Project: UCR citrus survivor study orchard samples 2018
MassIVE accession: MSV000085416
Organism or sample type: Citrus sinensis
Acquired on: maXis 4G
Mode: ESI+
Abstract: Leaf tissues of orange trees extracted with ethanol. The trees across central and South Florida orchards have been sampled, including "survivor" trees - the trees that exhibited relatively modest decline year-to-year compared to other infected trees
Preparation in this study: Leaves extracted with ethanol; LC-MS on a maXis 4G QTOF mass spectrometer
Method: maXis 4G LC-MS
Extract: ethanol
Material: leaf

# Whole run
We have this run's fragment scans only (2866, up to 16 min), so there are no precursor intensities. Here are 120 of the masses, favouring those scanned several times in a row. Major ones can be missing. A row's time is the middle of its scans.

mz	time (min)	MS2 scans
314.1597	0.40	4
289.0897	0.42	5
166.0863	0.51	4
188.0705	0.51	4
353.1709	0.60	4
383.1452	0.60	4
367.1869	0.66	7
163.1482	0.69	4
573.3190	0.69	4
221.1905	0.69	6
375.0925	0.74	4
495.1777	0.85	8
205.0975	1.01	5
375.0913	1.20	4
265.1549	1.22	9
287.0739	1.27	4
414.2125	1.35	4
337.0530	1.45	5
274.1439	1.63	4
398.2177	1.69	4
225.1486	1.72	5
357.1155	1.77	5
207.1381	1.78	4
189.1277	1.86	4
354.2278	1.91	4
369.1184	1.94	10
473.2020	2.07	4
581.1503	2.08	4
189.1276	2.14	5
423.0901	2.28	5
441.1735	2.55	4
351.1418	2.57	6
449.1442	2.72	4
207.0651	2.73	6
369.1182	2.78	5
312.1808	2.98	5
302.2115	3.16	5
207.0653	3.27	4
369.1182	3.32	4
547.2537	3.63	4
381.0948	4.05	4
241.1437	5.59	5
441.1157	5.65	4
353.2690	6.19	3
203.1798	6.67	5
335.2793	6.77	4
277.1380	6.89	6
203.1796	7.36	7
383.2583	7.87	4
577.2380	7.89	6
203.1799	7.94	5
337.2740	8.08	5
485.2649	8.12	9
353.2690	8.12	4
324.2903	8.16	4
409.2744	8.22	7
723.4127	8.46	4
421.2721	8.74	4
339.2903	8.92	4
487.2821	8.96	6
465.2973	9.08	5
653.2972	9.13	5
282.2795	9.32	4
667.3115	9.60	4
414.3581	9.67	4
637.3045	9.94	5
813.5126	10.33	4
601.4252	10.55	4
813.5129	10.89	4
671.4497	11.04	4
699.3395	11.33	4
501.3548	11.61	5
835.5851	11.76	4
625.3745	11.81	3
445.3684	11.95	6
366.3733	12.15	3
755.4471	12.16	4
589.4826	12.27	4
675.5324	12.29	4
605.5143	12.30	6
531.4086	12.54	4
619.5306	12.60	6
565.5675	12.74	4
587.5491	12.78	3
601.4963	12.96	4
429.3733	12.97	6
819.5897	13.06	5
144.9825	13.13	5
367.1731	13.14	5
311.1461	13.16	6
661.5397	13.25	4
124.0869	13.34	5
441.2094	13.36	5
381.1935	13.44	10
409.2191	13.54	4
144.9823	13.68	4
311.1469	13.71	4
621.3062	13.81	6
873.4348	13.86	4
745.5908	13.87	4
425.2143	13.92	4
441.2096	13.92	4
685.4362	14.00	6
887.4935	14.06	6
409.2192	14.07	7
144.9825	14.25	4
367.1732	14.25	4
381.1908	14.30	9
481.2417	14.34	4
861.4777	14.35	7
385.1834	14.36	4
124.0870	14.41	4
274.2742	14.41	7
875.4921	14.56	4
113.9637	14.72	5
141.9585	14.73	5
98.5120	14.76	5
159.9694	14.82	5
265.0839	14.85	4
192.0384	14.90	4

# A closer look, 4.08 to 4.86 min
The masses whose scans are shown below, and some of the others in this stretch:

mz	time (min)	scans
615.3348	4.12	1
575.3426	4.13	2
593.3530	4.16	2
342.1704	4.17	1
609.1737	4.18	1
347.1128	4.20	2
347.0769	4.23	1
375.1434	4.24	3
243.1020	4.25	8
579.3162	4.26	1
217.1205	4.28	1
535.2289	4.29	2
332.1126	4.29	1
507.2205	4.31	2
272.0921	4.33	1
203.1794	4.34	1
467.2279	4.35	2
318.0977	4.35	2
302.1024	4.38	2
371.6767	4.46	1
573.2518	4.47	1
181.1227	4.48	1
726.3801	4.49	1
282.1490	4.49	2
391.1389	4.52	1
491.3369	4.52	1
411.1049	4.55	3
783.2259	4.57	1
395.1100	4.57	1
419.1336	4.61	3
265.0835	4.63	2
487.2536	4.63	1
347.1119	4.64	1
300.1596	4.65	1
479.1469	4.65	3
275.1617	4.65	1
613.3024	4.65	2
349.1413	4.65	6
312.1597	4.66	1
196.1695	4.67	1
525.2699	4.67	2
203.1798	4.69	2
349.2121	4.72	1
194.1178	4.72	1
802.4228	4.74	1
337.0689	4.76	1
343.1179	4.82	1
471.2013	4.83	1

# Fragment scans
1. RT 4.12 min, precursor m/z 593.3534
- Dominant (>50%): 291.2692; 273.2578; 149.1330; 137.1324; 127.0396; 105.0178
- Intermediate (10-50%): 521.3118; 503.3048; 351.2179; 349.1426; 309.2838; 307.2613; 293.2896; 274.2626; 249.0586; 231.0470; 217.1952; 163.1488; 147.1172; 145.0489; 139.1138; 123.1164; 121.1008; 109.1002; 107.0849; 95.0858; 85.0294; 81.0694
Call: C29H53O12+; most likely C29H52O12 as [M+H]+. No structure assigned. Confidence 0.79.
Annotated peaks:
81.0694: C6H9+
95.0858: C7H11+
105.0178: C3H5O4+
107.0849: C8H11+
109.1002: C8H13+
121.1008: C9H13+
123.1164: C9H15+
127.0396: C6H7O3+
137.1324: C10H17+
145.0489: C6H9O4+
147.1172: C11H15+
149.1330: C11H17+
163.1488: C12H19+
217.1952: C16H25+
273.2578: C20H33+
291.2692: C20H35O+
503.3048: C22H47O12+ (C7H6 lost)
521.3118: C29H45O8+

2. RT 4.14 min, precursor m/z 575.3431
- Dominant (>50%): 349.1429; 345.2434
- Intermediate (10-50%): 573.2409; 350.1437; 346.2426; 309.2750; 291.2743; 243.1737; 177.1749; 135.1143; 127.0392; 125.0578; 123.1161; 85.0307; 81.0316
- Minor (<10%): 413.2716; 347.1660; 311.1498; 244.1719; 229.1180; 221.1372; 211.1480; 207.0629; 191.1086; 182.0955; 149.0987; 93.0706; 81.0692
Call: Tentative composition C29H51O11+. A better scan would help confirm this. Some main peaks are unassigned, so the spectrum may be mixed.

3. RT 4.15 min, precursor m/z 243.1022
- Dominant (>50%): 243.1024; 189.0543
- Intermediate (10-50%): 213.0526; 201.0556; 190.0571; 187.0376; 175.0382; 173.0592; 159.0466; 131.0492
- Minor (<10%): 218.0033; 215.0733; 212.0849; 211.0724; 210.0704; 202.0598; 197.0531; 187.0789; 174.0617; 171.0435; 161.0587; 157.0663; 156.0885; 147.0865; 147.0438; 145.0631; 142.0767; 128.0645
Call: C15H15O3+; most likely C15H14O3 as [M+H]+. No structure assigned. Confidence 0.77. Likely class: Coumarins and derivatives. A better scan would help confirm this.
Chance of each structure:
Auraptenol, C=C(C)C(O)Cc1c(OC)ccc2ccc(=O)oc12 as [M+H-H2O]+ 0.17
Meranzin, COc1ccc2ccc(=O)oc2c1CC(O)C(C)(C)O as [M+H-2H2O]+ 0.11
7-prop-2-enoxy-8-prop-2-enylchromen-2-one, C=CCOc1ccc2ccc(=O)oc2c1CC=C as [M+H]+ 0.04
none of these 0.68
Annotated peaks:
131.0492: C9H7O+
147.0438: C9H7O2+ (C6H8O lost)
161.0587: C10H9O2+ (C5H6O lost)
171.0435: C11H7O2+ (C4H8O lost)
173.0592: C11H9O2+ (C4H6O lost)
175.0382: C10H7O3+ (C5H8 lost)
189.0543: C11H9O3+ (C4H6 lost)
243.1024: precursor

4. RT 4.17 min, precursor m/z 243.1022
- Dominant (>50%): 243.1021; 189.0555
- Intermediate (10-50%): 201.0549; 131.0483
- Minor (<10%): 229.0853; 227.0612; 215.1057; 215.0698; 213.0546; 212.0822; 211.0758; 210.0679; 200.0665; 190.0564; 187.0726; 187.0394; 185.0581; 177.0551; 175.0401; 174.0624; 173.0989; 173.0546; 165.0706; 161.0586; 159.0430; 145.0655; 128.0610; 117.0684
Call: Composition C15H15O3+; not identified further. A better scan would help confirm this.

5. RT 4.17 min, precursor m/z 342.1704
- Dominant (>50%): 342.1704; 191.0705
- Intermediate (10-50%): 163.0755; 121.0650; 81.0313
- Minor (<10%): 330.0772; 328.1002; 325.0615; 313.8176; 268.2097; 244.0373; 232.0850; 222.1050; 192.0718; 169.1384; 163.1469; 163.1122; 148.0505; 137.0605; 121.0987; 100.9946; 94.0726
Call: Composition C20H24NO4+; not identified further. Confidence 0.99.
Annotated peaks:
121.0650: C8H9O+
137.0605: C8H9O2+
163.0755: C10H11O2+
191.0705: C11H11O3+
342.1704: precursor

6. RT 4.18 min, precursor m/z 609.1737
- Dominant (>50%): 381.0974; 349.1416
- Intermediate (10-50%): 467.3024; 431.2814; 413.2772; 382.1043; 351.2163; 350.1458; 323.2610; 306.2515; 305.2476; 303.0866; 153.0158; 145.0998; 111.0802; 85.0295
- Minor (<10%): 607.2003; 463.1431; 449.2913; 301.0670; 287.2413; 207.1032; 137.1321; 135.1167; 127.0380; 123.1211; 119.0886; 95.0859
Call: By mass alone: 137.1321 C10H17+, 135.1167 C10H15+, 111.0802 C7H11O+, 95.0859 C7H11+. No formula scored well. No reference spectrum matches.

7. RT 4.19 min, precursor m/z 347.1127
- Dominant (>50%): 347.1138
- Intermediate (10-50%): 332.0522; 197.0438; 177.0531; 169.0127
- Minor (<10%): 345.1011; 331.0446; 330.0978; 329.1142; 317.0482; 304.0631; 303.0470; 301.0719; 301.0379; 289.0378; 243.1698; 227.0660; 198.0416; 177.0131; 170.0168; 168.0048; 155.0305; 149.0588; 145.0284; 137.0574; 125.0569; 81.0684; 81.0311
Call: C18H19O7+; most likely C18H18O7 as [M+H]+. No structure assigned. Confidence 0.83. Likely class: Flavonoids.
Chance of each structure for C18H18O7 [M+H]+:
3',5-Dihydroxy-4',6,7-trimethoxyflavanone, COc1ccc(C2CC(=O)c3c(cc(OC)c(OC)c3O)O2)cc1O 0.18
COc1ccc(C2CC(=O)c3c(cc(OC)c(O)c3OC)O2)cc1O 0.17
Agestricin D, COc1cc(C2CC(=O)c3c(cc(OC)c(O)c3OC)O2)ccc1O 0.05
5,3'-Dihydroxy-7,8,4'-trimethoxyflavanone, COc1ccc(C2CC(=O)c3c(O)cc(OC)c(OC)c3O2)cc1O 0.04
5,2'-Dihydroxy-7,8,6'-trimethoxyflavanone, COc1cc(O)c2c(c1OC)OC(c1c(O)cccc1OC)CC2=O 0.04
none of these 0.52
Annotated peaks:
145.0284: C9H5O2+
149.0588: C9H9O2+
168.0048: C7H4O5+•
169.0127: C7H5O5+
197.0438: C9H9O5+
347.1138: precursor

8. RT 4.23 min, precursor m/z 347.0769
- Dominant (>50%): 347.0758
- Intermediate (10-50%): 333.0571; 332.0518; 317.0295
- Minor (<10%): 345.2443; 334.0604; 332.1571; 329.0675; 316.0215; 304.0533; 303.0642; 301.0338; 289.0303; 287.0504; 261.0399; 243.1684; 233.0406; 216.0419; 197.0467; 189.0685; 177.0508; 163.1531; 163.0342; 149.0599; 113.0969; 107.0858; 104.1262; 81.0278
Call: C17H15O8+; most likely C17H14O8 as [M+H]+. No structure assigned. Confidence 0.84. Likely class: Flavonoids.
Annotated peaks:
149.0599: C9H9O2+
261.0399: C13H9O6+ (C4H6O2 lost)
301.0338: C15H9O7+ (C2H6O lost)
317.0295: C15H9O8+ (C2H6 lost)
332.0518: C16H12O8+•
347.0758: precursor

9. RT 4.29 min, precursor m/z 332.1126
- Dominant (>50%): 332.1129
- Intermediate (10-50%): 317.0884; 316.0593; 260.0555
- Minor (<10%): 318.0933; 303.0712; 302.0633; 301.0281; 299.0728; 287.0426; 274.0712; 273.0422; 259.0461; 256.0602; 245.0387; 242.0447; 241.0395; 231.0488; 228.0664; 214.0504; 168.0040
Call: C17H18NO6+; most likely C17H17NO6 as [M+H]+. No structure assigned. Confidence 0.97. Likely class: Quinolines and derivatives.
Annotated peaks:
214.0504: C12H8NO3+
242.0447: C13H8NO4+ (C4H10O2 lost)
256.0602: C14H10NO4+ (C3H8O2 lost)
260.0555: C13H10NO5+ (C4H8O lost)
274.0712: C14H12NO5+ (C3H6O lost)
317.0884: C16H15NO6+•
332.1129: precursor

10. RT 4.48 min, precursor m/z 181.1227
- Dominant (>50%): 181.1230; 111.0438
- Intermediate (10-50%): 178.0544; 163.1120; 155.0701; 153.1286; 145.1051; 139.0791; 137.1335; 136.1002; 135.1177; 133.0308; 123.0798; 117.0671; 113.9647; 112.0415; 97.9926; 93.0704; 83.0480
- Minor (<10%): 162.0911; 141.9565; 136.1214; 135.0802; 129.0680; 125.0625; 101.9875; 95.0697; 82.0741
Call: Composition C11H17O2+; not identified further. Confidence 0.99.
Annotated peaks:
93.0704: C7H9+ (C4H8O2 lost)
111.0438: C6H7O2+ (C5H10 lost)
123.0798: C8H11O+ (C3H6O lost)
135.0802: C9H11O+ (C2H6O lost)
135.1177: C10H15+ (CH2O2 lost)
163.1120: C11H15O+ (H2O lost)
181.1230: precursor

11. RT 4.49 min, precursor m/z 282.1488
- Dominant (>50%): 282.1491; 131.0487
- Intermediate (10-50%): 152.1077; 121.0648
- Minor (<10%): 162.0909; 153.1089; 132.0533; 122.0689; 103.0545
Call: C18H20NO2+; most likely C18H19NO2 as [M+H]+. No structure assigned. Confidence 0.99. Likely class: Cinnamic acids and derivatives.
Chance of each structure for C18H19NO2 [M+H]+:
CN(CCc1ccc(O)cc1)C(=O)C=Cc1ccccc1 (in silico) 0.20
none of these 0.80
Annotated peaks:
103.0545: C8H7+
121.0648: C8H9O+
131.0487: C9H7O+
152.1077: C9H14NO+
162.0909: C10H12NO+
282.1491: precursor

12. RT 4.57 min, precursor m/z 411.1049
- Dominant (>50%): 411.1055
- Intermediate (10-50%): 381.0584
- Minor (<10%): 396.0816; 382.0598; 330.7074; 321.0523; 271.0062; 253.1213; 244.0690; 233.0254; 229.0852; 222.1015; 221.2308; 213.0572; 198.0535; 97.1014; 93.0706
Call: C20H20NaO8+; most likely C20H20O8 as [M+Na]+. No structure assigned. Confidence 0.93.
Annotated peaks:
381.0584: C18H14NaO8+ (C2H6 lost)
396.0816: C19H17NaO8+•
411.1055: precursor

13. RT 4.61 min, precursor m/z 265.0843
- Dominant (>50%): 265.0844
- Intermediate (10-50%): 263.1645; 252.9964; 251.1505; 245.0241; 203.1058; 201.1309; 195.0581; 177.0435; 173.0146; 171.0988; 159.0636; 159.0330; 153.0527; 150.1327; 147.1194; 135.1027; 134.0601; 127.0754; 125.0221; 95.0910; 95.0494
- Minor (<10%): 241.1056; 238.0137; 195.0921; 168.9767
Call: By mass alone: 127.0754 C7H11O2+, 95.0494 C6H7O+. No formula scored well. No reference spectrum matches.

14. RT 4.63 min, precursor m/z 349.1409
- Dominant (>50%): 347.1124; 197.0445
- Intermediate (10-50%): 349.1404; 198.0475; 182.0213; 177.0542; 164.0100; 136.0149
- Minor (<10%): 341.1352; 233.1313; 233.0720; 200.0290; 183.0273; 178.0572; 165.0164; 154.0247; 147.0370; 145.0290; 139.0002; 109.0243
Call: Tentative composition C20H22NaO4+. This ion alone may not settle the call. Some main peaks are unassigned, so the spectrum may be mixed.

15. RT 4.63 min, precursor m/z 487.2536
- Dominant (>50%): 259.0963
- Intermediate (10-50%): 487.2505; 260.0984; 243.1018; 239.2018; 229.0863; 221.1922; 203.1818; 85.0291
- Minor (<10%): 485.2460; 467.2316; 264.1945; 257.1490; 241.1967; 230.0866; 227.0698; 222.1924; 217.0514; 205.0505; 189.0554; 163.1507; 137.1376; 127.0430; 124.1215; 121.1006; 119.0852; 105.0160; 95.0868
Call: Tentative composition C24H39O10+. A better scan would help confirm this. Confidence 0.81.
Annotated peaks:
85.0291: C4H5O2+
119.0852: C9H11+
121.1006: C9H13+
227.0698: C14H11O3+
229.0863: C14H13O3+
243.1018: C15H15O3+
259.0963: C15H15O4+

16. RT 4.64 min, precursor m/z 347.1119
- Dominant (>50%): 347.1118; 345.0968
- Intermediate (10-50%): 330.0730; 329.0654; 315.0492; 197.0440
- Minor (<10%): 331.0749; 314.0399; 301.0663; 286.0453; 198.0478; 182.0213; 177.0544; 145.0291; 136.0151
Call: Tentative composition C18H19O7+.

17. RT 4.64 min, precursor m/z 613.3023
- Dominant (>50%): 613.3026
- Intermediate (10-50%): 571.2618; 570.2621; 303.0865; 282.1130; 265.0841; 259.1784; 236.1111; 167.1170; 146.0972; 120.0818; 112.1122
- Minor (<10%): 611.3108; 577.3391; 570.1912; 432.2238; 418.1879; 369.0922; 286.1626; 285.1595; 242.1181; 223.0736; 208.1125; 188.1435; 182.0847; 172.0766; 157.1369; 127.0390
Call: C35H41N4O6+; most likely C35H40N4O6 as [M+H]+. No structure assigned. Confidence 0.75.
Annotated peaks:
112.1122: C7H14N+
127.0390: C6H7O3+
146.0972: C10H12N+
167.1170: C9H15N2O+
188.1435: C13H18N+
208.1125: C15H14N+
223.0736: C13H9N3O+•
242.1181: C15H16NO2+
265.0841: C15H11N3O2+•
282.1130: C17H16NO3+
285.1595: C17H21N2O2+
286.1626: C12H22N4O4+•
418.1879: C25H26N2O4+•
432.2238: C23H32N2O6+•
613.3026: precursor

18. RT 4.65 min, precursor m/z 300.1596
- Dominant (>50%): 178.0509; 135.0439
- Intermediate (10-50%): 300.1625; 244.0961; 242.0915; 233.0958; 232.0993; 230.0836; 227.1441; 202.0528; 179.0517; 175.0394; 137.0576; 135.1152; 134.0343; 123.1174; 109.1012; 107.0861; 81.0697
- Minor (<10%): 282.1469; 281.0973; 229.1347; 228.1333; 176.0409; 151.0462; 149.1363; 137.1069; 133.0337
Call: C18H22NO3+; most likely C18H21NO3 as [M+H]+. No structure assigned. Confidence 0.81.
Annotated peaks:
81.0697: C6H9+
107.0861: C8H11+
109.1012: C8H13+
123.1174: C9H15+
135.0439: C8H7O2+
175.0394: C10H7O3+
233.0958: C17H13O+
244.0961: C14H14NO3+ (C4H8 lost)
300.1625: precursor

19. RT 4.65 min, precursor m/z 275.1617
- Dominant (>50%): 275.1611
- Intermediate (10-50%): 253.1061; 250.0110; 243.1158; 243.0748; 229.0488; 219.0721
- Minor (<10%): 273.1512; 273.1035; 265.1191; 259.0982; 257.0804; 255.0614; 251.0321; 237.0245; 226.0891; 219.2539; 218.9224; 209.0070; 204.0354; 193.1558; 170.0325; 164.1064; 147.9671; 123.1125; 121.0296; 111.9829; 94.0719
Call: Composition C15H24NaO3+; not identified further. This ion alone may not settle the call.

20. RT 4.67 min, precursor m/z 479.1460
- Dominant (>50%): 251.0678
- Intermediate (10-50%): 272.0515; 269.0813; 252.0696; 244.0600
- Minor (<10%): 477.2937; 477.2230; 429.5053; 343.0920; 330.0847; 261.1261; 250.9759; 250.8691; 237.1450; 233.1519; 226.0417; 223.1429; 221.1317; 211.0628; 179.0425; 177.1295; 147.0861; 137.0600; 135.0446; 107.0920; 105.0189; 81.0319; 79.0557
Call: Composition C28H24NaO6+; not identified further. A better scan would help confirm this. Confidence 0.92.
Annotated peaks:
81.0319: C3H6NaO+
105.0189: C3H5O4+
135.0446: C8H7O2+
137.0600: C8H9O2+
221.1317: C17H17+
251.0678: C14H12NaO3+
261.1261: C19H17O+
269.0813: C16H13O4+

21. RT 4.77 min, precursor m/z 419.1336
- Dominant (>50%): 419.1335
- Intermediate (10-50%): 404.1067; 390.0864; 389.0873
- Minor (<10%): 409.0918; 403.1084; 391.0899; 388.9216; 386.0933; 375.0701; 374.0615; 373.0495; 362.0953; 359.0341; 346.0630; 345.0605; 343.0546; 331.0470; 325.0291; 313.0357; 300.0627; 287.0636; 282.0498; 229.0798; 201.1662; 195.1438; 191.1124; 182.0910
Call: C21H23O9+; most likely C21H22O9 as [M+H]+. No structure assigned. Confidence 0.80. Likely class: Flavonoids.
Annotated peaks:
345.0605: C17H13O8+ (C4H10O lost)
375.0701: C18H15O9+ (C3H8 lost)
389.0873: C19H17O9+ (C2H6 lost)
419.1335: precursor

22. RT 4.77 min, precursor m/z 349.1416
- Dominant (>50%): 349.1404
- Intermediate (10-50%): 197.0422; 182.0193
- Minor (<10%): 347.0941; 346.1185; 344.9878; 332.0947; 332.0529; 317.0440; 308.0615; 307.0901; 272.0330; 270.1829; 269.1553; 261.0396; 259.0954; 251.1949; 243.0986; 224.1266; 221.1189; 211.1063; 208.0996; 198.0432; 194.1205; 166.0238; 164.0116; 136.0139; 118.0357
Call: Tentative composition C20H22NaO4+. This ion alone may not settle the call.

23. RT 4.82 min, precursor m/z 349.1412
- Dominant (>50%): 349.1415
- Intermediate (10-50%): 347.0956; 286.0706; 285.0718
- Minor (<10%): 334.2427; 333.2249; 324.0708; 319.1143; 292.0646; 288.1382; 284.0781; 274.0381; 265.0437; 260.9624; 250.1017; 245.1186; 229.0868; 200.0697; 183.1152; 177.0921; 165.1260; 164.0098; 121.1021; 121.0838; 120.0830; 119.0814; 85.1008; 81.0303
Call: Composition C20H22NaO4+; not identified further. This ion alone may not settle the call.

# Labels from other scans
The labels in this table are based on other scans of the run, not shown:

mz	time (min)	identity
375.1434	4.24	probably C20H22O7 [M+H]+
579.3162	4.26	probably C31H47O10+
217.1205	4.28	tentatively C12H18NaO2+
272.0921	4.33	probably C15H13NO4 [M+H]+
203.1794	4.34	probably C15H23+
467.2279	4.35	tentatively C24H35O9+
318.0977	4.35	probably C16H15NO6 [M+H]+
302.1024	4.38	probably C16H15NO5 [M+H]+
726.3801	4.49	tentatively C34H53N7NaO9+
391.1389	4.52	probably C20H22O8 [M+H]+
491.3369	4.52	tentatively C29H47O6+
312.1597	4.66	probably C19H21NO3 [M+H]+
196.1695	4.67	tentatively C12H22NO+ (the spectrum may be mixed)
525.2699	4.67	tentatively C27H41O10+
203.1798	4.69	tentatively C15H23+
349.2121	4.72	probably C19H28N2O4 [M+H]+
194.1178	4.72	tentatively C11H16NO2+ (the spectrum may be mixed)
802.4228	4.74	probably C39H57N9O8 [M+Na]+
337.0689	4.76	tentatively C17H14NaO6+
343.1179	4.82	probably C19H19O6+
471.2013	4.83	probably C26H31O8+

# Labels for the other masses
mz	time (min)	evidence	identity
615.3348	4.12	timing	probably [M+Na]+ of the molecule that gives 593.3530 (C29H52O12)
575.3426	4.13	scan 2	tentatively C29H51O11+ (the spectrum may be mixed)
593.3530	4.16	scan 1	probably C29H52O12 [M+H]+
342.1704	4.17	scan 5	C20H24NO4+
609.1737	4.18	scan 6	no label
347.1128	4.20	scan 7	probably C18H18O7 [M+H]+
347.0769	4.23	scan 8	probably C17H14O8 [M+H]+
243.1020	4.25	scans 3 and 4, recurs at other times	probably C15H14O3 [M+H]+ (perhaps background, or a peak's tail)
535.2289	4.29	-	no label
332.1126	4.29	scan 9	probably C17H17NO6 [M+H]+
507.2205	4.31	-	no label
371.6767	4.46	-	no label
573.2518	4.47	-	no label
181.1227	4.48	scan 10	C11H17O2+
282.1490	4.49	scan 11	probably C18H19NO2 [M+H]+
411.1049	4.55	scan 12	probably C20H20O8 [M+Na]+
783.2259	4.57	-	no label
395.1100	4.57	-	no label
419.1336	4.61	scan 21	probably C21H22O9 [M+H]+
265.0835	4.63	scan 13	no label
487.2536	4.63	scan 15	tentatively C24H39O10+
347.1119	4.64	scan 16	tentatively C18H19O7+
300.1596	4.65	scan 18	probably C18H21NO3 [M+H]+
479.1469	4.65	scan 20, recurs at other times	probably C28H24NaO6+ (perhaps background, or a peak's tail)
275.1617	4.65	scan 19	probably C15H24NaO3+
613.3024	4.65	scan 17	probably C35H40N4O6 [M+H]+
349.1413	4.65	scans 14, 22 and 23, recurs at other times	tentatively C20H22NaO4+ (the spectrum may be mixed) (perhaps background, or a peak's tail)

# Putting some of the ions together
- At 4.16 min, 2 masses probably come from one molecule, C29H52O12: 593.3530 [M+H]+ and 615.3348 [M+Na]+.